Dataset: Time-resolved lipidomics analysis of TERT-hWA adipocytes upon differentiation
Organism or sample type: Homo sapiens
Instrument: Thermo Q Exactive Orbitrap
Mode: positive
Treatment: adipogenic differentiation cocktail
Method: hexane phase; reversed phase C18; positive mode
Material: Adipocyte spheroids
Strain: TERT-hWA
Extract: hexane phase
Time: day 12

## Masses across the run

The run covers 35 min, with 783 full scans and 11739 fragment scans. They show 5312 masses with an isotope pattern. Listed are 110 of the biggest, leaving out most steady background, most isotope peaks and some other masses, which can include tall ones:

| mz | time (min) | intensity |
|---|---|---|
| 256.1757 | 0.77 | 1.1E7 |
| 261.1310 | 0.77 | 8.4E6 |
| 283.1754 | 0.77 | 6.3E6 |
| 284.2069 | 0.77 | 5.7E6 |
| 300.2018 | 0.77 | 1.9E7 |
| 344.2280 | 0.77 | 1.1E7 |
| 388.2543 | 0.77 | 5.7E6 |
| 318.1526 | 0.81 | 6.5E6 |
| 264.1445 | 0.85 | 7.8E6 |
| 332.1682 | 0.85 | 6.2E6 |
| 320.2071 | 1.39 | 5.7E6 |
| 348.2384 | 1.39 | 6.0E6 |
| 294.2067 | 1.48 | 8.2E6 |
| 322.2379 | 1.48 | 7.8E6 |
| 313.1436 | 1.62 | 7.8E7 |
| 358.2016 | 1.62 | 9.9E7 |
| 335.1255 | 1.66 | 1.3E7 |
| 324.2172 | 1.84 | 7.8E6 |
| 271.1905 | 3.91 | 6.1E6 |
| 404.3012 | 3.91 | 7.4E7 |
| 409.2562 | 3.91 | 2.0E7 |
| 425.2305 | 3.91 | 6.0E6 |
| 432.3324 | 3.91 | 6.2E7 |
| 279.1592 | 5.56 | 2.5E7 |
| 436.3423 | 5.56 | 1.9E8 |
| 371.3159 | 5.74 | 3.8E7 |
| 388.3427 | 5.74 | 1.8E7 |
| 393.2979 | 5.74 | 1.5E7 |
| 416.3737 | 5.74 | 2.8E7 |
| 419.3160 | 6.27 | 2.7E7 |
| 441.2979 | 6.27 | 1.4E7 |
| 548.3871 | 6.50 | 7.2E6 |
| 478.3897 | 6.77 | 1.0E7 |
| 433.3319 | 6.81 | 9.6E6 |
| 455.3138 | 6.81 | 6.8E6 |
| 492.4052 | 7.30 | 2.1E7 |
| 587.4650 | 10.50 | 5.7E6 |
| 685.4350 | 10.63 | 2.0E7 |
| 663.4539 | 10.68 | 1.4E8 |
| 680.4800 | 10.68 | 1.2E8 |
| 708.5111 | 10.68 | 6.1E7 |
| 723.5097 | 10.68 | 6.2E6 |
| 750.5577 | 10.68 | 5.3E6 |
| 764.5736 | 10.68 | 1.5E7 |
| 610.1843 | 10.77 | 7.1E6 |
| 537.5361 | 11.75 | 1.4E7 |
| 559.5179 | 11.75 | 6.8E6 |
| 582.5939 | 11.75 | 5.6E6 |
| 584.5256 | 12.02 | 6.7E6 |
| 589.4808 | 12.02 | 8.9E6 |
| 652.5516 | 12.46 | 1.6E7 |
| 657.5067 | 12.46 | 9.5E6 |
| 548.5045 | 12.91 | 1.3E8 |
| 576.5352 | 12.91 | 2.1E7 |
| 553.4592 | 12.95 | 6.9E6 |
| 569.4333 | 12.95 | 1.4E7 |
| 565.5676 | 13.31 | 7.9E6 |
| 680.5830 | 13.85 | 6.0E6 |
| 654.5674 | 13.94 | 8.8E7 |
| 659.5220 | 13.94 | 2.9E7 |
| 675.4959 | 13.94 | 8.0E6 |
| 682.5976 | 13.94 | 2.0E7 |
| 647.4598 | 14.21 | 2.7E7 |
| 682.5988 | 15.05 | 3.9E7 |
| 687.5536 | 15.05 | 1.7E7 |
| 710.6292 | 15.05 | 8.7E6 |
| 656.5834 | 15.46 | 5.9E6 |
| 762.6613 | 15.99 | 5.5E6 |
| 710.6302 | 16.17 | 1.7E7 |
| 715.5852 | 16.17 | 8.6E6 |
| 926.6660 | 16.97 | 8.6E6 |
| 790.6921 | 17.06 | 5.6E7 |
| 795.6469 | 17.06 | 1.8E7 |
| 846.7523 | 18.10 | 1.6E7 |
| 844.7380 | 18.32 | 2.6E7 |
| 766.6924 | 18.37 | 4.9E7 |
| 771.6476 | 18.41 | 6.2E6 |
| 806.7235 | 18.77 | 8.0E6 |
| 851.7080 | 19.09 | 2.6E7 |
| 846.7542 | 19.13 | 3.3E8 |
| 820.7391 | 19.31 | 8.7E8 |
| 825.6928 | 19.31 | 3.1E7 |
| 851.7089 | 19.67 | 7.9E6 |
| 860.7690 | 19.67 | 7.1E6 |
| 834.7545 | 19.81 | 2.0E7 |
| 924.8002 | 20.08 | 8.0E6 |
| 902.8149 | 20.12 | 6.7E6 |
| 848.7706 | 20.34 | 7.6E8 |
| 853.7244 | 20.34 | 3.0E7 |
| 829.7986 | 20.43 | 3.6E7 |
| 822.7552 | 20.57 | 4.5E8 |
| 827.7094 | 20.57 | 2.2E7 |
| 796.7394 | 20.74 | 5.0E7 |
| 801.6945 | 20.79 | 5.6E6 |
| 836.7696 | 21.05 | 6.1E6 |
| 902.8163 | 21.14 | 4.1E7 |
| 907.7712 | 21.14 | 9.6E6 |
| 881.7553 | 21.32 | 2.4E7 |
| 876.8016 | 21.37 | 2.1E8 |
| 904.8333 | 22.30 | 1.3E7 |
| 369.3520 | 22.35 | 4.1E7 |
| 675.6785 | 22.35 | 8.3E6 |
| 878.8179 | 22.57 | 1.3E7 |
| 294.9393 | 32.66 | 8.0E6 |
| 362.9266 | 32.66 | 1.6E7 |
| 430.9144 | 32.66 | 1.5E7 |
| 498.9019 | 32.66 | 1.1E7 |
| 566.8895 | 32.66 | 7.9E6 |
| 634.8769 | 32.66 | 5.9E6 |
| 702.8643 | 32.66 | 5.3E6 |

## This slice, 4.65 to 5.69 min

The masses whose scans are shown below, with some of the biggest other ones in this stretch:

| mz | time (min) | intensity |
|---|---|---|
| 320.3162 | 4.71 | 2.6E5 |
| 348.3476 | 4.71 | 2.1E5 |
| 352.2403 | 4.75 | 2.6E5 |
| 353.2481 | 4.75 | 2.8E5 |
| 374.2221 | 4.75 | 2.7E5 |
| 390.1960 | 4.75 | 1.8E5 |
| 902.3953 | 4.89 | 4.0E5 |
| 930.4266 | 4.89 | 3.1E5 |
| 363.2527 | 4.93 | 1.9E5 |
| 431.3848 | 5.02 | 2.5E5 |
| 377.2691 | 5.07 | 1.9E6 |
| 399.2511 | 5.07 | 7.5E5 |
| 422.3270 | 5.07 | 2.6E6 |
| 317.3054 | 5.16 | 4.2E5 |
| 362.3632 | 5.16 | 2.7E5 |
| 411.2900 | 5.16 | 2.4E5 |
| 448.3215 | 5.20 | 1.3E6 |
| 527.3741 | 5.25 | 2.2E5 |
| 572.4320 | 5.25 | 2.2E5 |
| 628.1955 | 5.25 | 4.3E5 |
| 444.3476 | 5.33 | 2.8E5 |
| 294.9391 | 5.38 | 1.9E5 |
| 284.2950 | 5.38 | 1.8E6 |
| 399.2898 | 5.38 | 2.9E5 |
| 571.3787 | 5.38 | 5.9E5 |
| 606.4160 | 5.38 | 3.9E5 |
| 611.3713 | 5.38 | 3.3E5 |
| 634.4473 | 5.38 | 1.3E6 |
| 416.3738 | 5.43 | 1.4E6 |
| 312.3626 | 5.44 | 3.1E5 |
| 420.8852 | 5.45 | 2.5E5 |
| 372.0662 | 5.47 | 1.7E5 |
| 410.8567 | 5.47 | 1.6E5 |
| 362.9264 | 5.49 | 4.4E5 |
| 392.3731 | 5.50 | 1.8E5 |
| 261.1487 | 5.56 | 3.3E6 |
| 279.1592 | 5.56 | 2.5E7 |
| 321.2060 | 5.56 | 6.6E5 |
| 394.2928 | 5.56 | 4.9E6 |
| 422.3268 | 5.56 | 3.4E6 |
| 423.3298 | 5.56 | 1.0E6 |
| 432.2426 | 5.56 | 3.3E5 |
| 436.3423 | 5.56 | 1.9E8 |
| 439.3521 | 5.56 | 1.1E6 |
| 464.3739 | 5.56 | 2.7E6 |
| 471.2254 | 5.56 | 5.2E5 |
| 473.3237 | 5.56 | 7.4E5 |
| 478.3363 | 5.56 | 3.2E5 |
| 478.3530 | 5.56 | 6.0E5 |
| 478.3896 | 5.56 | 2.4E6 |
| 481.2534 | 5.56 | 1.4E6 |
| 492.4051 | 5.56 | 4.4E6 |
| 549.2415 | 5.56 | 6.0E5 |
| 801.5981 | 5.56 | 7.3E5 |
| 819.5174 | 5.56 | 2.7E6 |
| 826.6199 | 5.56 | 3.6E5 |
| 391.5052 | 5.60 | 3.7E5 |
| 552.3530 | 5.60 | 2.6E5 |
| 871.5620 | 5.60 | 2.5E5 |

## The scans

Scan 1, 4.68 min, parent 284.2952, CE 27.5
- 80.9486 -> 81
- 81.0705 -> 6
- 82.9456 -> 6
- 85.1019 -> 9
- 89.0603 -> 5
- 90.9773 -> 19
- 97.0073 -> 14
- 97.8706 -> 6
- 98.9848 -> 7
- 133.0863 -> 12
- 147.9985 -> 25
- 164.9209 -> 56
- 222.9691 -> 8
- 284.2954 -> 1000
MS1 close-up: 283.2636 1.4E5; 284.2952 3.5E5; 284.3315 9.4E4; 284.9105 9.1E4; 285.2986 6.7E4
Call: Ion formula probably C18H38NO+. The call may need more than this one scan.

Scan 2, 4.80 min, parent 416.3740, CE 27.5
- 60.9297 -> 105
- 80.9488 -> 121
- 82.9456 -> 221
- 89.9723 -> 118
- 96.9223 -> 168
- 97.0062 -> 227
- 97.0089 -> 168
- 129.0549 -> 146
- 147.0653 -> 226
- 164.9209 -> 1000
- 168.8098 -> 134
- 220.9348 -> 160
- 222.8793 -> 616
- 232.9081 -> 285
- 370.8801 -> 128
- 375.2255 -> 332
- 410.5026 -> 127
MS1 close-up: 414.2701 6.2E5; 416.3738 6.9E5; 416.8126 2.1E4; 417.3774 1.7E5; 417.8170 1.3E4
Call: Ion formula probably C24H50NO4+. A better scan would help confirm this. Much of the strong signal is not assigned to this ion.

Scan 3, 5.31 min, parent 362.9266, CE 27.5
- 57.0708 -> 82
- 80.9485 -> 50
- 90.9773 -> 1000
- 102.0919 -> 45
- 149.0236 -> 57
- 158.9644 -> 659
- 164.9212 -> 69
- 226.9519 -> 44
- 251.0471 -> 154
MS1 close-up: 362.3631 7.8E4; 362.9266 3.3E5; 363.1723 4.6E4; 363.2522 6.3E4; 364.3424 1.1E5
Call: Likely salt cluster ion. Estimated probability 0.94.

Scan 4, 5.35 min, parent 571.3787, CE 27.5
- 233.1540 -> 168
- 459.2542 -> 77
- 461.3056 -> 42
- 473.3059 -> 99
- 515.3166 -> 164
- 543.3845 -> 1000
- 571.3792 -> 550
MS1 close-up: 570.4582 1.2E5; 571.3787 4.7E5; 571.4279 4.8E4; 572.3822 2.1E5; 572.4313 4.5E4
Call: Neutral losses: CO to 543.3845, C4H8 to 515.3166. Formula candidates: C38H51O4+ 0.88. Under C38H51O4+: fragment formulas: 543.3845 C37H51O3+, 515.3166 C34H43O4+, 473.3059 C32H41O3+, 461.3056 C31H41O3+, 459.2542 C30H35O4+, 233.1540 C15H21O2+. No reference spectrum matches.

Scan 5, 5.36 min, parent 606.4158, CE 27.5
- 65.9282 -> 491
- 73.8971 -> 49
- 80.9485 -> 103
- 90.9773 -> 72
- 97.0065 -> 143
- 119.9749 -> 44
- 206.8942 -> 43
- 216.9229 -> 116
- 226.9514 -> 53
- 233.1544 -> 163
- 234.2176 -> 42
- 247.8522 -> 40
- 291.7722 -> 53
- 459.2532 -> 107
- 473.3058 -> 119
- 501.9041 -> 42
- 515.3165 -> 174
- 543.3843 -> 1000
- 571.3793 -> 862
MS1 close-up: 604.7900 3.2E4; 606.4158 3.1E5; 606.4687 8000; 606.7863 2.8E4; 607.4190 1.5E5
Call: Ion formula probably C38H56NO5+. Estimated probability 0.69.
Peaks:
- 571.3793 C38H51O4+ (loss of H2O + NH3)
- 543.3843 C37H51O3+ (loss of CH5NO2)
- 473.3058 C32H41O3+
- 233.1544 C15H21O2+

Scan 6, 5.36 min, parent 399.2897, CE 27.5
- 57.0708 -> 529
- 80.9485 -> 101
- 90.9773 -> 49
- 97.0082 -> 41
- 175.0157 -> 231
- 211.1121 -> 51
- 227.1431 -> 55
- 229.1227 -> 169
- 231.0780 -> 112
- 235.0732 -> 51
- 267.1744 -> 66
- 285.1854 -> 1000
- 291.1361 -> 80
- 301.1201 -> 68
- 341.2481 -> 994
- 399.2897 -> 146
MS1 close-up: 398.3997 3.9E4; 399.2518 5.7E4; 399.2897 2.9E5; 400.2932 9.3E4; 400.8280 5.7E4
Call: Ion formula probably C26H39O3+. Estimated probability 0.84.
Peaks:
- 399.2897 precursor
- 341.2481 C23H33O2+ (loss of C3H6O)
- 285.1854 C19H25O2+
- 267.1744 C19H23O+
- 229.1227 C15H17O2+
- 211.1121 C15H15O+
- 57.0708 C4H9+

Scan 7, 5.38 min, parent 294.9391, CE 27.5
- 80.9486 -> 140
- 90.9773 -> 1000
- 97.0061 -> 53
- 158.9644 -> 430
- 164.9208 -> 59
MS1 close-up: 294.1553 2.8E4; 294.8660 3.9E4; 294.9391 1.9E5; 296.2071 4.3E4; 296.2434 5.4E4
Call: Likely salt cluster ion. Estimated probability 0.80.

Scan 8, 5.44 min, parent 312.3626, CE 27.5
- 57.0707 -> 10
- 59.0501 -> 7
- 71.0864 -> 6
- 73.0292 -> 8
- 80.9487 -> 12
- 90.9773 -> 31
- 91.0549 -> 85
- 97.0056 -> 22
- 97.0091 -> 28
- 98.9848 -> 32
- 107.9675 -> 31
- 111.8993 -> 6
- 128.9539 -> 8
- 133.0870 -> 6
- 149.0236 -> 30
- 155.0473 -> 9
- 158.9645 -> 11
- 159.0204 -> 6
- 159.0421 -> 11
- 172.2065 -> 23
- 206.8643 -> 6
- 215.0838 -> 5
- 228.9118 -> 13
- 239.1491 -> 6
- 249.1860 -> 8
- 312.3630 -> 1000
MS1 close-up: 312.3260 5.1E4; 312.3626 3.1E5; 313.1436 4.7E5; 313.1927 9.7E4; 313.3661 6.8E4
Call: Fragments with one fitting formula: 172.2065 C11H26N+, 91.0549 C7H7+, 73.0292 C3H5O2+, 71.0864 C5H11+, 59.0501 C3H7O+, 57.0707 C4H9+. Formula: undetermined. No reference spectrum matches.

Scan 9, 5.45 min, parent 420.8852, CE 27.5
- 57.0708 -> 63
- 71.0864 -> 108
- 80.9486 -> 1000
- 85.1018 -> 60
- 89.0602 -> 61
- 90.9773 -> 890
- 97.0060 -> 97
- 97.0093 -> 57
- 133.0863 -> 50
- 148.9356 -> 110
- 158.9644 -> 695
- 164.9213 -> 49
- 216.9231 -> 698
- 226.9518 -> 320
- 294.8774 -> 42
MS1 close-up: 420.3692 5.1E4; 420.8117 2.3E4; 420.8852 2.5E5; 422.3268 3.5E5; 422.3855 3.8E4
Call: Likely inorganic or metal-containing ion. Estimated probability 0.80.

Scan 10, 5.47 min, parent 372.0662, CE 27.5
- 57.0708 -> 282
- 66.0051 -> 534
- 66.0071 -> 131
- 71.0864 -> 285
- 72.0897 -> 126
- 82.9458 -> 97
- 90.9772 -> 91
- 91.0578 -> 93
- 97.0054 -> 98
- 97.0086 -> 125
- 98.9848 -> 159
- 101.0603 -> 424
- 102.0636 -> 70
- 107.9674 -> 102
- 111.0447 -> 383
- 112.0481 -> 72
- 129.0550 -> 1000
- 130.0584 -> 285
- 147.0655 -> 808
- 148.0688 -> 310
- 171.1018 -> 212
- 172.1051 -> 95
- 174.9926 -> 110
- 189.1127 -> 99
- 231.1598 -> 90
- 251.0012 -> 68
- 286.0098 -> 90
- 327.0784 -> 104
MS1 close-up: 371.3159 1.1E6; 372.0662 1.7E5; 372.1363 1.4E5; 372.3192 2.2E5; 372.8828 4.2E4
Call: Fragments with one fitting formula: 129.0550 C6H9O3+, 111.0447 C6H7O2+, 101.0603 C5H9O2+, 71.0864 C5H11+, 57.0708 C4H9+. Formula: undetermined. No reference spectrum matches. The spectrum may be mixed.

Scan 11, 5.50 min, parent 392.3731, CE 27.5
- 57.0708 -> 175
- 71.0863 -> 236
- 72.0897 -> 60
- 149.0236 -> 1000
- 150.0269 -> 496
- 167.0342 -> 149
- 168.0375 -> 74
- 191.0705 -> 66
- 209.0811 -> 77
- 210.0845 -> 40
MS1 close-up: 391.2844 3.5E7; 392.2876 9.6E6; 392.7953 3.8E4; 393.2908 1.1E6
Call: Ion formula probably C22H50NO4+. The spectrum may be mixed.

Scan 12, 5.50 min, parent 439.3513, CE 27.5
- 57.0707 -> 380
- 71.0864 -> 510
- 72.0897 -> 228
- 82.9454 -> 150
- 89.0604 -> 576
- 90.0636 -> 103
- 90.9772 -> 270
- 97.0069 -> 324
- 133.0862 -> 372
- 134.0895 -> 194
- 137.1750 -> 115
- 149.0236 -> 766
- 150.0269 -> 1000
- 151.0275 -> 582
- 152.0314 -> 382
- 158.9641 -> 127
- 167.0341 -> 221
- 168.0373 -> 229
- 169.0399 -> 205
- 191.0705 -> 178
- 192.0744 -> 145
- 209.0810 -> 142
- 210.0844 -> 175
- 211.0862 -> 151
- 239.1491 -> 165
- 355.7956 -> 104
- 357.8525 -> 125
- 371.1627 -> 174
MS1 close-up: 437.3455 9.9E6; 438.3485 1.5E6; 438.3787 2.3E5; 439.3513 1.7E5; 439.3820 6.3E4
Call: Ion formula probably C25H47N2O4+. Another ion of the same compound would help confirm this.

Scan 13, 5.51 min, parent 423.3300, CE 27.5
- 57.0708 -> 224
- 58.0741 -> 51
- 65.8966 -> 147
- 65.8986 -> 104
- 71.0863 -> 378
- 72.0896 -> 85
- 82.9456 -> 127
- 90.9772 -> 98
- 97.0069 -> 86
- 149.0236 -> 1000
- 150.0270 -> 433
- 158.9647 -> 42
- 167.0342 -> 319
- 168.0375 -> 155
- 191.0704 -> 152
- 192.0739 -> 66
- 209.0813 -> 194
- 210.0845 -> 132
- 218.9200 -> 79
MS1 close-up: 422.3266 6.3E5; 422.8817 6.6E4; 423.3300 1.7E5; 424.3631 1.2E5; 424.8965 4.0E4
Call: Ion formula C25H44NO4+; adduct and structure open. Estimated probability 0.93. Class: Benzene and substituted derivatives. The selected precursor is its M+1 isotope peak.

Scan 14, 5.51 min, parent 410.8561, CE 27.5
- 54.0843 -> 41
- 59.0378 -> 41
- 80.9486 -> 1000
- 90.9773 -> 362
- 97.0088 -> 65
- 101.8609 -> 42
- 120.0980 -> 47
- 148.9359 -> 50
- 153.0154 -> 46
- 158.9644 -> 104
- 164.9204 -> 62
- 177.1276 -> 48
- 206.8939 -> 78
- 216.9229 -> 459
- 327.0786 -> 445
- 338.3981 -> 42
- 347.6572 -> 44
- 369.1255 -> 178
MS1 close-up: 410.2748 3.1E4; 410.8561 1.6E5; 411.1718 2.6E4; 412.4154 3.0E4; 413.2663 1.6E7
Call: Reads as salt cluster ion (C4H4O8Cl2Na7+). Estimated probability 0.89.

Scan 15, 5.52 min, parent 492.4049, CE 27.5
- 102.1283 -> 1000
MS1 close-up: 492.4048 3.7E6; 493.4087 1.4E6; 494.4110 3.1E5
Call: Ion formula probably C30H54NO4+. Estimated probability 0.77.
Peaks:
- 102.1283 C6H16N+

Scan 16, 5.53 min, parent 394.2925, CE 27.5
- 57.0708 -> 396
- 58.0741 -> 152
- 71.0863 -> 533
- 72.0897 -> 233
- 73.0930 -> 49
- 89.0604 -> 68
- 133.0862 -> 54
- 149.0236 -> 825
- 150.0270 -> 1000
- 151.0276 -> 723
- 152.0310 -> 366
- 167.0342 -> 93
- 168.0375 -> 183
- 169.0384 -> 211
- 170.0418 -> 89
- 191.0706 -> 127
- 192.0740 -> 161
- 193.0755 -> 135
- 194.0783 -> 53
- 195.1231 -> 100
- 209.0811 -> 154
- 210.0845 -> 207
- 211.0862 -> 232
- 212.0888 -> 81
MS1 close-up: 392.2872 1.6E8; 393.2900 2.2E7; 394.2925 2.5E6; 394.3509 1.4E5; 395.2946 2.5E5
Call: Fragments with one fitting formula: 89.0604 C4H9O2+, 71.0863 C5H11+, 57.0708 C4H9+. Formula: undetermined. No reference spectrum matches.

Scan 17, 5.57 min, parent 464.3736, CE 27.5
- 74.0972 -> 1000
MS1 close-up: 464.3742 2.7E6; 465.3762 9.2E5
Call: Ion formula probably C28H50NO4+. Estimated probability 0.78.
Peaks:
- 74.0972 C4H12N+

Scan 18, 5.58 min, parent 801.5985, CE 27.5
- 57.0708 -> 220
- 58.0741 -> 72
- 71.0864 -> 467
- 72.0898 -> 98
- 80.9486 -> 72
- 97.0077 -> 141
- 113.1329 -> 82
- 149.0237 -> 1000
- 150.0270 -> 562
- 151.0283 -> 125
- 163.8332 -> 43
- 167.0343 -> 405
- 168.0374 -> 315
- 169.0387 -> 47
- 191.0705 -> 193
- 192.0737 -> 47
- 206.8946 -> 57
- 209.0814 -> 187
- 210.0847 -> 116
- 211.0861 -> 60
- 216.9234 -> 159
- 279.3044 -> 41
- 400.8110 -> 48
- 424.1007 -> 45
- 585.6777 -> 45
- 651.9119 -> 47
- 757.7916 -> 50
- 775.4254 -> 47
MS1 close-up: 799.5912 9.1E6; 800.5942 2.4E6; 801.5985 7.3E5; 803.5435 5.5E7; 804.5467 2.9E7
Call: Fragments with one fitting formula: 113.1329 C8H17+, 71.0864 C5H11+, 57.0708 C4H9+. Formula: undetermined. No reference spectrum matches.

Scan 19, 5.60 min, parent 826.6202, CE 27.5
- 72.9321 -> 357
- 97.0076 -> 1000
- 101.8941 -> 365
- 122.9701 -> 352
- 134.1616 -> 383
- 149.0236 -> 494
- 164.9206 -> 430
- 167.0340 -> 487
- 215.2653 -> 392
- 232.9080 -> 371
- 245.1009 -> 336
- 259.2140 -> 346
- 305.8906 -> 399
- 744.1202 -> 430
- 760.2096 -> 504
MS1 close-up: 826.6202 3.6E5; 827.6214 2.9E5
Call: Ion formula C50H84NO8+; adduct and structure open. Another ion of the same compound would help confirm this. Much of the strong signal is not assigned to this ion.

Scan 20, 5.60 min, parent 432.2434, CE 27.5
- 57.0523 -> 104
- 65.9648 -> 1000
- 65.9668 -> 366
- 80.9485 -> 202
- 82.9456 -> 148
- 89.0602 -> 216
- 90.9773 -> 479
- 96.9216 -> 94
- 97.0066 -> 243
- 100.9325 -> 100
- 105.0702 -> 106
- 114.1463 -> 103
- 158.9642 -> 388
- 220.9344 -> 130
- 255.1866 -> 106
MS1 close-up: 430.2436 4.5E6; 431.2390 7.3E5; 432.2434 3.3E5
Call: Fragments with one fitting formula: 105.0702 C8H9+, 89.0602 C4H9O2+. Formula: undetermined. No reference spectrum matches.

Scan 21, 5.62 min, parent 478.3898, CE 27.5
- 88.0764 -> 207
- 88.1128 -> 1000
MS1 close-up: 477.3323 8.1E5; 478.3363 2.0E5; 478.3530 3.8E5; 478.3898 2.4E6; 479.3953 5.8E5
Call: Ion formula probably C29H52NO4+. A better scan would help confirm this. Estimated probability 0.84.
Peaks:
- 88.1128 C5H14N+
- 88.0764 C4H10NO+

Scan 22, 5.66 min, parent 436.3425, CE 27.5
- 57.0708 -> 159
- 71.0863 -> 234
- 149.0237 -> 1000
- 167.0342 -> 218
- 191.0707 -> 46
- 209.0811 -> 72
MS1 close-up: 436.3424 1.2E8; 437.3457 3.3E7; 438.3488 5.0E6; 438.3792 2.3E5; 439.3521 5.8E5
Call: Ion C26H46NO4+, likely [M+NH4]+ of C26H42O4; structure open. Estimated probability 0.92. Class: Benzene and substituted derivatives.
Structure candidates for C26H42O4 [M+NH4]+, most likely first:
- Dinonyl phthalate, CCCCCCCCCOC(=O)c1ccccc1C(=O)OCCCCCCCCC, p=0.11
- Octyl decyl phthalate, CCCCCCCCCCOC(=O)c1ccccc1C(=O)OCCCCCCCC, p=0.05
- 1-O-heptyl 2-O-undecyl benzene-1,2-dicarboxylate, CCCCCCCCCCCOC(=O)c1ccccc1C(=O)OCCCCCCC, p=0.04
- bis(2-ethylheptyl) benzene-1,2-dicarboxylate, CCCCCC(CC)COC(=O)c1ccccc1C(=O)OCC(CC)CCCCC, p=0.03
- other, p=0.77
Peaks:
- 209.0811 C11H13O4+
- 191.0707 C11H11O3+
- 167.0342 C8H7O4+
- 149.0237 C8H5O3+
- 71.0863 C5H11+
- 57.0708 C4H9+

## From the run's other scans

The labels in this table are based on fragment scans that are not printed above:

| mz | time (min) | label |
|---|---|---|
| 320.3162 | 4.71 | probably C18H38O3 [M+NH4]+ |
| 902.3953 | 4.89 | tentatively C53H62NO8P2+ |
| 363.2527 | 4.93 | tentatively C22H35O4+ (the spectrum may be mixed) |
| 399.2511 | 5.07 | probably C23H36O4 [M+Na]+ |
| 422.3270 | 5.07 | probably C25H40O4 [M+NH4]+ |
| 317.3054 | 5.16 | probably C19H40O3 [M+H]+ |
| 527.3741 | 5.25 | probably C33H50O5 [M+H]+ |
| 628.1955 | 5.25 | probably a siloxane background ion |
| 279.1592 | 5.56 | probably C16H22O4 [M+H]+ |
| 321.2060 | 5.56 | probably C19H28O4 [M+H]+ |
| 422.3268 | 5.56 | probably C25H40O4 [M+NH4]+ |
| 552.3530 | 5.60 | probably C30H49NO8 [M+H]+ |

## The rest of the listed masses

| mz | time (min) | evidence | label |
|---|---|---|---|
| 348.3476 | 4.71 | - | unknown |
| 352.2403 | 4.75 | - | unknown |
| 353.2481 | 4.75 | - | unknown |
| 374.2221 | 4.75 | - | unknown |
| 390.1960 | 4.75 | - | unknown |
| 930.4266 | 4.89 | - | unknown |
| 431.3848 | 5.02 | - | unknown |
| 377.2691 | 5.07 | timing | probably [M+H]+ of the molecule that gives 399.2511 (C23H36O4) |
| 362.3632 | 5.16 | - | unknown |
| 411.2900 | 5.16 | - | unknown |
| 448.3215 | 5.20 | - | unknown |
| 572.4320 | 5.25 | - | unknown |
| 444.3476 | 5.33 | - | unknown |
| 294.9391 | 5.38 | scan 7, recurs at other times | probably a salt cluster ion (perhaps background, or a peak's tail) |
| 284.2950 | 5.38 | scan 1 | tentatively C18H38NO+ |
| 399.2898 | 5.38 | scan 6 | tentatively C26H39O3+ |
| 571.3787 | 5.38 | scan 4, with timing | probably [M+H-H2O]+ of the molecule that gives 606.4160 (tentatively C38H52O5) |
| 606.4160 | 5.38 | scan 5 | tentatively C38H56NO5+, which with 611.3713 and 571.3787 fits [M+NH4]+ of C38H52O5 |
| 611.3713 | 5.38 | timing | probably [M+Na]+ of the molecule that gives 606.4160 (tentatively C38H52O5) |
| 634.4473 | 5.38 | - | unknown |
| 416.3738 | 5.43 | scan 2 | tentatively C24H50NO4+ (the spectrum may be mixed) |
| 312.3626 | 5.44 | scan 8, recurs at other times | unknown (perhaps background, or a peak's tail) |
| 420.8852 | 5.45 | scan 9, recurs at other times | probably an inorganic or metal-containing ion (perhaps background, or a peak's tail) |
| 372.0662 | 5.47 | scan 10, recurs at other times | unknown (perhaps background, or a peak's tail) |
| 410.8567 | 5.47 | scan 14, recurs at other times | probably a salt cluster ion (perhaps background, or a peak's tail) |
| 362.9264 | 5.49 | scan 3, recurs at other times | probably a salt cluster ion (perhaps background, or a peak's tail) |
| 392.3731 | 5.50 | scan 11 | tentatively C22H50NO4+ (the spectrum may be mixed) |
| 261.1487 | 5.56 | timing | probably [M+H-H2O]+ of the molecule that gives 279.1592 (C16H22O4) |
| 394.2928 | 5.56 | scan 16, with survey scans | probably an isotope peak of 391.2846 |
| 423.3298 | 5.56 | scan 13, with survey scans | probably an isotope peak of 422.3268 |
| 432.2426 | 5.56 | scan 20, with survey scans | probably an isotope peak of 429.2405 |
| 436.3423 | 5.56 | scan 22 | probably C26H42O4 [M+NH4]+ |
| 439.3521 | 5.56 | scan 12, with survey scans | probably an isotope peak of 436.3423, and not the ion that its scan alone suggests |
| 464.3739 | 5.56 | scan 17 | tentatively C28H50NO4+ |
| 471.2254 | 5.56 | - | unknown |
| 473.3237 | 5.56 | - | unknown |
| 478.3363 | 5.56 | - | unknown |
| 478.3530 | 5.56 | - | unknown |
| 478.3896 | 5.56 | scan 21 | tentatively C29H52NO4+ |
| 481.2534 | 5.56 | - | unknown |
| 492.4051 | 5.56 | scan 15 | tentatively C30H54NO4+ |
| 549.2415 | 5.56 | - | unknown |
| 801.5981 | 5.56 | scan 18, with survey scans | probably an isotope peak of 798.5881 |
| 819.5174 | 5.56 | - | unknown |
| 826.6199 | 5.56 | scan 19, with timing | probably [2M+NH4]+ of the molecule that gives 422.3268 (C25H40O4) |
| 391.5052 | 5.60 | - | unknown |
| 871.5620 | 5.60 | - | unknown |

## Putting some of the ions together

- At 5.07 min, 2 masses probably come from one molecule, C23H36O4: 399.2511 [M+Na]+ and 377.2691 [M+H]+.
- At 5.38 min, 3 masses probably come from one molecule, C38H52O5: 606.4160 [M+NH4]+, 611.3713 [M+Na]+ and 571.3787 [M+H-H2O]+.
- At 5.56 min, 2 masses probably come from one molecule, C16H22O4: 279.1592 [M+H]+ and 261.1487 [M+H-H2O]+.
- At 5.56 min, 2 masses probably come from one molecule, C25H40O4: 422.3268 [M+NH4]+ and 826.6199 [2M+NH4]+.